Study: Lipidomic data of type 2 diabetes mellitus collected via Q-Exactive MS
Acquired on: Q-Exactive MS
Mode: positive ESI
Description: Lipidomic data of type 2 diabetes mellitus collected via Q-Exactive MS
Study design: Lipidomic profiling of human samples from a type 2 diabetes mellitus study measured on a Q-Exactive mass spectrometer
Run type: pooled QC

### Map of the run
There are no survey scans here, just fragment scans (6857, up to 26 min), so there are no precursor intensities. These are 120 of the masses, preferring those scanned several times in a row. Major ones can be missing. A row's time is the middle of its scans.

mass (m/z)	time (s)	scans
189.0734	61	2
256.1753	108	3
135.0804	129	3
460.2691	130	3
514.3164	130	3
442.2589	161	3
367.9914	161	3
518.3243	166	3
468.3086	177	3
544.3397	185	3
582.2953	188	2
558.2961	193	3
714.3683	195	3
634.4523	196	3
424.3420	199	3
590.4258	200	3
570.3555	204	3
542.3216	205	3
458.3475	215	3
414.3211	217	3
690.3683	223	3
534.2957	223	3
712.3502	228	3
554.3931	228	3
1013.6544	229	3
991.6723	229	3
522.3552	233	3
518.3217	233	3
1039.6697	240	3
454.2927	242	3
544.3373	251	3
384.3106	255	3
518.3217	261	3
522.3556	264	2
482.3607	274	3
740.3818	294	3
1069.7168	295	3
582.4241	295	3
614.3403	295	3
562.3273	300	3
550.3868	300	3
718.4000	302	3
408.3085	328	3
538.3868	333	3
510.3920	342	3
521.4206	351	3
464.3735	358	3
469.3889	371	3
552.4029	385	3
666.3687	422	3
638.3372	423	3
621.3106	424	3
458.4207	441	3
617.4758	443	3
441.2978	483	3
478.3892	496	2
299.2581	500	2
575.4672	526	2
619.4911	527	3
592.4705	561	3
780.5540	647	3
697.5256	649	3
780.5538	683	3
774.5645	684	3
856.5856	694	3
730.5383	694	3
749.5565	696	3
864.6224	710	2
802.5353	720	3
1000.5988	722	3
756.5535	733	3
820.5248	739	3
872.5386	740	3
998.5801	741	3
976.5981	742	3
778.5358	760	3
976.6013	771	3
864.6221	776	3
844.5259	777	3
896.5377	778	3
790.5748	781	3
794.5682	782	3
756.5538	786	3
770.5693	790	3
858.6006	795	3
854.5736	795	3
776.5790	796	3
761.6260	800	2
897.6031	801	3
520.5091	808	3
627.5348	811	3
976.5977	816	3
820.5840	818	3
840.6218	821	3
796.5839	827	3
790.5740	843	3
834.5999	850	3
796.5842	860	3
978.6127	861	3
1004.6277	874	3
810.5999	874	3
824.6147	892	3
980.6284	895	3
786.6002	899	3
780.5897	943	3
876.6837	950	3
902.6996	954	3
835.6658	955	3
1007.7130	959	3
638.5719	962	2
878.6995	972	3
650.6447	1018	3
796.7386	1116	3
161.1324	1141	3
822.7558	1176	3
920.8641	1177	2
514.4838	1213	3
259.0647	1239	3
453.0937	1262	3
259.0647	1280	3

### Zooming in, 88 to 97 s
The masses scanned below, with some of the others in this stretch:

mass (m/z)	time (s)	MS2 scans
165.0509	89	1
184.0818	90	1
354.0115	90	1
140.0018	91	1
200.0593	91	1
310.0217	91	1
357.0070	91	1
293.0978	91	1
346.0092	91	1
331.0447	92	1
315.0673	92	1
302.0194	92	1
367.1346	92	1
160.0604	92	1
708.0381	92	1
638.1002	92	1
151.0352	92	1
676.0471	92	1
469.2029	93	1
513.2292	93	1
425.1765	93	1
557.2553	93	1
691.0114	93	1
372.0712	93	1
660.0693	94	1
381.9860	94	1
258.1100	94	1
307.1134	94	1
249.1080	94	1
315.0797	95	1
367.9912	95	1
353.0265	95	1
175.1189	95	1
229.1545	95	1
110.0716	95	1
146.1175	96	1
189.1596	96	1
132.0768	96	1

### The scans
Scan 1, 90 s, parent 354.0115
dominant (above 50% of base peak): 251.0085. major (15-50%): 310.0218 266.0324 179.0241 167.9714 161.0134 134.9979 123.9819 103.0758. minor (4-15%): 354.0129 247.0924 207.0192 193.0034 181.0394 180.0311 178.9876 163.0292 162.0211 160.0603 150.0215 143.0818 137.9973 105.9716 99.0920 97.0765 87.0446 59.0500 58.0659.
Reads as iron adduct ion (FeC9H16NO10+).

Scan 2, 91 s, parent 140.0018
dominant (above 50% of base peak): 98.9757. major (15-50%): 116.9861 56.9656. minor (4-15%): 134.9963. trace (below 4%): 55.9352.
Likely inorganic or metal-containing ion.

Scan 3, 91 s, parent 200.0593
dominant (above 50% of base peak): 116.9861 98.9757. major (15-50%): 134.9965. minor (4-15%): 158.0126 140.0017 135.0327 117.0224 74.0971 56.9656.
Reads as calcium adduct ion (CaC7H14NO3+).

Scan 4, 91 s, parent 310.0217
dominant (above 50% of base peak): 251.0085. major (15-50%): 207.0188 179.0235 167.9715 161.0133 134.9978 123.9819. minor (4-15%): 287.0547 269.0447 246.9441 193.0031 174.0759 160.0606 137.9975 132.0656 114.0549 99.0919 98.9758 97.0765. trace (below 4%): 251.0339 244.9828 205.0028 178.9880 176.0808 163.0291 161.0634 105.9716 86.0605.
Reads as iron adduct ion (FeC8H16NO8+).

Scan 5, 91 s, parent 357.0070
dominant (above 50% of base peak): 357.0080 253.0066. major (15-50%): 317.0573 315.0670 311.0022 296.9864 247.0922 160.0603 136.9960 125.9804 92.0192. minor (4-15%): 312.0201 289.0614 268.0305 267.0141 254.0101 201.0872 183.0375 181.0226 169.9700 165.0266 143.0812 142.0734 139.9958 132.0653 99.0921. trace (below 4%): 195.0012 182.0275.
Losses from the precursor: CH2O2 to 311.0022, C2H4O2 to 296.9864. Low-mass fragments fit 99.0921 C5H11N2+.

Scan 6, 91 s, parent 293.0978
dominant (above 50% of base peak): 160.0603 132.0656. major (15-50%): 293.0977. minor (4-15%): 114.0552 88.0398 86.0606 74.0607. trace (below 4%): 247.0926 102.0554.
Putatively EDTA (C10H16N2O8, [M+H]+): O=C(O)CN(CCN(CC(=O)O)CC(=O)O)CC(=O)O.
Assigned peaks:
  74.0607 = C3H8NO+
  86.0606 = C4H8NO+
  88.0398 = C3H6NO2+
  102.0554 = C4H8NO2+
  114.0552 = C5H8NO2+
  132.0656 = C5H10NO3+
  160.0603 = C6H10NO4+
  247.0926 = C9H15N2O6+
  293.0977 = C10H17N2O8+ precursor

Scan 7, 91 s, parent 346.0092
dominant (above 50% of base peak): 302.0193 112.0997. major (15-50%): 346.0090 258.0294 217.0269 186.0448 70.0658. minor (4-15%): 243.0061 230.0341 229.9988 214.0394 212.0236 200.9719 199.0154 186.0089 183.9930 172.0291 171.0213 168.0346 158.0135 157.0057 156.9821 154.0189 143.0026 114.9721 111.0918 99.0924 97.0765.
Losses from the precursor: CO2 to 302.0193. Low-mass fragments fit 111.0918 C6H11N2+, 99.0924 C5H11N2+, 97.0765 C5H9N2+, 70.0658 C4H8N+. Often a marker: 70.0658 (proline immonium); isomers are possible.

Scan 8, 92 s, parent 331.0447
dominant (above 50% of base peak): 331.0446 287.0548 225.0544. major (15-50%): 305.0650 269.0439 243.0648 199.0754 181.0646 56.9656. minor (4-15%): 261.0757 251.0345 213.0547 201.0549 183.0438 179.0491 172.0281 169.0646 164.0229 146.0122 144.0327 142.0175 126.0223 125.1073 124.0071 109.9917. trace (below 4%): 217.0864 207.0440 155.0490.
Losses from the precursor: CO2 to 287.0548. Low-mass fragments fit 125.1073 C7H13N2+.

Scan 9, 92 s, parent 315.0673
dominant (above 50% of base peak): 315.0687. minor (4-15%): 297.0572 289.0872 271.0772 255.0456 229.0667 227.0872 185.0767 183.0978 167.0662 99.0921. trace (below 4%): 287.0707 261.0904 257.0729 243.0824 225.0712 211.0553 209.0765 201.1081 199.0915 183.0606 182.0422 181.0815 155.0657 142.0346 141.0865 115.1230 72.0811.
Losses from the precursor: H2O to 297.0572, CO2 to 271.0772, C3H2O3 to 229.0667. Low-mass fragments fit 99.0921 C5H11N2+, 72.0811 C4H10N+.

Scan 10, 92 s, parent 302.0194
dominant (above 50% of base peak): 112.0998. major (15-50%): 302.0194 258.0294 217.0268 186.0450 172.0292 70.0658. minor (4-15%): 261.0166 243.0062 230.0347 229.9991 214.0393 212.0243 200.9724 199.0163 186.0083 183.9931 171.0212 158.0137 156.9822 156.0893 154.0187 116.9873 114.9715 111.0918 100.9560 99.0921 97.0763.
Reads as iron adduct ion (FeC9H14N2O6+).

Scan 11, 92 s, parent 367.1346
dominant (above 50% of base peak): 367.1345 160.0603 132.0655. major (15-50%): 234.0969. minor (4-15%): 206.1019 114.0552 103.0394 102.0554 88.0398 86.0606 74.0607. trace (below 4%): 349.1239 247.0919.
Tentatively O=C(O)CN(CCN(CC(=O)O)CC(=O)OCC(O)CO)CC(=O)O (C13H22N2O10, [M+H]+). Likely class: Carboxylic acids and derivatives.
Structure candidates for C13H22N2O10 [M+H]+, most likely first:
  O=C(O)CN(CCN(CC(=O)O)CC(=O)OCC(O)CO)CC(=O)O, p=0.54
  O=C(O)CN(CCOCOCCN(CC(=O)O)CC(=O)O)CC(=O)O (in silico), p=0.05
  not listed, p=0.41
Assigned peaks:
  74.0607 = C3H8NO+
  86.0606 = C4H8NO+
  88.0398 = C3H6NO2+
  102.0554 = C4H8NO2+
  103.0394 = C4H7O3+
  114.0552 = C5H8NO2+
  132.0655 = C5H10NO3+
  160.0603 = C6H10NO4+
  206.1019 = C8H16NO5+
  367.1345 = C13H23N2O10+ precursor

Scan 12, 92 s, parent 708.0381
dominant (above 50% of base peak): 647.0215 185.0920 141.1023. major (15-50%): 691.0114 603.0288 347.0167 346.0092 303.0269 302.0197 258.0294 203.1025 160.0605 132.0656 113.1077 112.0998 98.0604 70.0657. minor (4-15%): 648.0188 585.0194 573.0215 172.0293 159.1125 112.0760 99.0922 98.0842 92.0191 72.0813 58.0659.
Losses from the precursor: C2H4O2 to 648.0188. Low-mass fragments fit 141.1023 C7H13N2O+, 132.0656 C5H10NO3+, 113.1077 C6H13N2+, 112.0760 C6H10NO+, 99.0922 C5H11N2+, 98.0604 C5H8NO+, 72.0813 C4H10N+, 70.0657 C4H8N+. Often a marker: 70.0657 (proline immonium); isomers are possible.

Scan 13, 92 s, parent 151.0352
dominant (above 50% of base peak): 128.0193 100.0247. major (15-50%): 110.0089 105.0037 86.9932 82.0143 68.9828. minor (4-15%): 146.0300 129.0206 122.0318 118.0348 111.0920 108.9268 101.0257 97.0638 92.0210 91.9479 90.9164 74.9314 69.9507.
Reads as magnesium adduct ion (MgC5H7N2O2+).

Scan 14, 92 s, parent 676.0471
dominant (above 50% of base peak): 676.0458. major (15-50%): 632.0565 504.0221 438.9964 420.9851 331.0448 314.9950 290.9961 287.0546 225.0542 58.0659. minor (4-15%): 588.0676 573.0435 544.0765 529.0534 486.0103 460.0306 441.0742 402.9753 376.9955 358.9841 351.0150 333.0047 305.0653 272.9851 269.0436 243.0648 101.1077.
Low-mass fragments fit 101.1077 C5H13N2+.

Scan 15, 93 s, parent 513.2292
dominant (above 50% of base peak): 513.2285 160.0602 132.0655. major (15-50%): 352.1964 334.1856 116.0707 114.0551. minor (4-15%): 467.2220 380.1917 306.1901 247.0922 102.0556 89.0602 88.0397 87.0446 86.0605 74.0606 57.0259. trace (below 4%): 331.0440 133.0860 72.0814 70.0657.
Ion formula probably C20H37N2O13+. Likely class: Carboxylic acids and derivatives.
Assigned peaks:
  74.0606 = C3H8NO+
  86.0605 = C4H8NO+
  87.0446 = C4H7O2+
  88.0397 = C3H6NO2+
  89.0602 = C4H9O2+
  102.0556 = C4H8NO2+
  114.0551 = C5H8NO2+
  116.0707 = C5H10NO2+
  132.0655 = C5H10NO3+
  133.0860 = C6H13O3+
  160.0602 = C6H10NO4+
  380.1917 = C16H30NO9+
  513.2285 = C20H37N2O13+ precursor

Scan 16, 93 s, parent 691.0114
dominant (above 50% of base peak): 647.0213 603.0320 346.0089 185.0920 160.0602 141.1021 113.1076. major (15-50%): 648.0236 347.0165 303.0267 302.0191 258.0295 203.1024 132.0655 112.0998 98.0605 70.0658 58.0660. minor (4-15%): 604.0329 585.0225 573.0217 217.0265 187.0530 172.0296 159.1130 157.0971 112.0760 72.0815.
The ion at 346.0089 would be the monomer if this is a proton-bound dimer. Low-mass fragments fit 159.1130 C7H15N2O2+, 157.0971 C7H13N2O2+, 132.0655 C5H10NO3+, 113.1076 C6H13N2+, 112.0760 C6H10NO+, 98.0605 C5H8NO+, 72.0815 C4H10N+, 70.0658 C4H8N+. Often a marker: 70.0658 (proline immonium); isomers are possible.

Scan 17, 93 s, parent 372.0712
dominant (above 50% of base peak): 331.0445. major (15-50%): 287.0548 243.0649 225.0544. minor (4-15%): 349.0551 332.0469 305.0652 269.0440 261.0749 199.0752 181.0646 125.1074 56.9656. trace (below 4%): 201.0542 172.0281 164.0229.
Reads as calcium adduct ion (CaC12H18N3O8+).

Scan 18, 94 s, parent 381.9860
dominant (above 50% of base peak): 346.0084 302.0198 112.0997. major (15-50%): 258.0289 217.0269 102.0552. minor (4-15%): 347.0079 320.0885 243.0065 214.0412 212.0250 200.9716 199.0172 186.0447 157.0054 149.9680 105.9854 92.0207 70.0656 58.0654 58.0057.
Reads as iron adduct ion (FeC13H12NO9+).

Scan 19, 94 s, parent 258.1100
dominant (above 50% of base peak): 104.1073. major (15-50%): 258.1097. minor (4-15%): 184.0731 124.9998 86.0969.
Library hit: Glycero-3-phosphocholine; C8H21NO6P; [M]+; O(CC(O)CO)P(=O)(O)OCC[N+](C)(C)C. Belongs to Lipids and lipid-like molecules > Glycerophospholipids.
Assigned peaks:
  86.0969 = C5H12N+
  104.1073 = C5H14NO+
  124.9998 = C2H6O4P+
  184.0731 = C5H15NO4P+
  258.1097 = C8H21NO6P+ precursor

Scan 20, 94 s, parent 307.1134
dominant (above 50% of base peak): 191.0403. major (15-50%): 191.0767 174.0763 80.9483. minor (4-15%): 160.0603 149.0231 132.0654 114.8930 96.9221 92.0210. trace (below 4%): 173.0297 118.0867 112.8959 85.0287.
The ion is C11H19N2O8+. A better scan would help confirm this. Much of the strong signal is not assigned to this ion.

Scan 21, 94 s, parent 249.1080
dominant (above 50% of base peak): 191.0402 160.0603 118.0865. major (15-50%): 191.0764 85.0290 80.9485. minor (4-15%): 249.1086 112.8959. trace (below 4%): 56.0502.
Low-mass fragments fit 118.0865 C5H12NO2+, 85.0290 C4H5O2+.

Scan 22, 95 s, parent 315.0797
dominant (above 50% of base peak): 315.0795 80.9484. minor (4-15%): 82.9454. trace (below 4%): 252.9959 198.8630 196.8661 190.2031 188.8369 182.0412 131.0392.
Appears at about the same time as scan 6, and the two masses fit one molecule, C10H16N2O8, as [M+H]+ there and [M+Na]+ here. So this ion is probably C10H16N2NaO8+.

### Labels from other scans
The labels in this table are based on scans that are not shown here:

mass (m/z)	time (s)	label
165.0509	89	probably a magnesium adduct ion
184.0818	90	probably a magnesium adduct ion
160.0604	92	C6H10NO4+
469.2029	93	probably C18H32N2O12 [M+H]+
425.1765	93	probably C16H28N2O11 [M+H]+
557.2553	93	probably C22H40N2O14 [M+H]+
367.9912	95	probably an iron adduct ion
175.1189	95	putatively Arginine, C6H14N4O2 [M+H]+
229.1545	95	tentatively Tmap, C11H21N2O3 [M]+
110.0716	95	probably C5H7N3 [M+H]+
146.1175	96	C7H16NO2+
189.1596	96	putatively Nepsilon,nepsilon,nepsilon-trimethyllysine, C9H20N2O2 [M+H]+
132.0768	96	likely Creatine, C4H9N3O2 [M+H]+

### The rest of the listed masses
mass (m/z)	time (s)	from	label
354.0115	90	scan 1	probably an iron adduct ion
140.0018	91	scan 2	probably an inorganic or metal-containing ion
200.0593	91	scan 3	probably a calcium adduct ion
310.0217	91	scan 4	probably an iron adduct ion
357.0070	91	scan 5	not assigned
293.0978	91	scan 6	putatively EDTA, C10H16N2O8 [M+H]+, usually a lab contaminant
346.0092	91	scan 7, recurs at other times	not assigned (perhaps background, or a peak's tail)
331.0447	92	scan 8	not assigned
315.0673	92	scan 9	not assigned
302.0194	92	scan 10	probably an iron adduct ion
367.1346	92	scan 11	tentatively O=C(O)CN(CCN(CC(=O)O)CC(=O)OCC(O)CO)CC(=O)O, C13H22N2O10 [M+H]+
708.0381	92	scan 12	not assigned
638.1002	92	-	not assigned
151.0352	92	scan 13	probably a magnesium adduct ion
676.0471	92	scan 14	not assigned
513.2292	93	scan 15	tentatively C20H37N2O13+
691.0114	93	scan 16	not assigned
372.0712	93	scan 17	probably a calcium adduct ion
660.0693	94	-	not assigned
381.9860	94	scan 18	probably an iron adduct ion
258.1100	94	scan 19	putatively Glycero-3-phosphocholine, C8H21NO6P [M]+
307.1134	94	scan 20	probably C11H19N2O8+ (the spectrum may be mixed)
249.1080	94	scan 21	not assigned
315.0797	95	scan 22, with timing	probably [M+Na]+ of the molecule that gives 293.0978 (putatively EDTA), usually a lab contaminant
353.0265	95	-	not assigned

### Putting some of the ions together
- At 91 s, 2 masses probably come from one molecule, putatively EDTA (C10H16N2O8), usually a lab contaminant: 293.0978 [M+H]+ and 315.0797 [M+Na]+.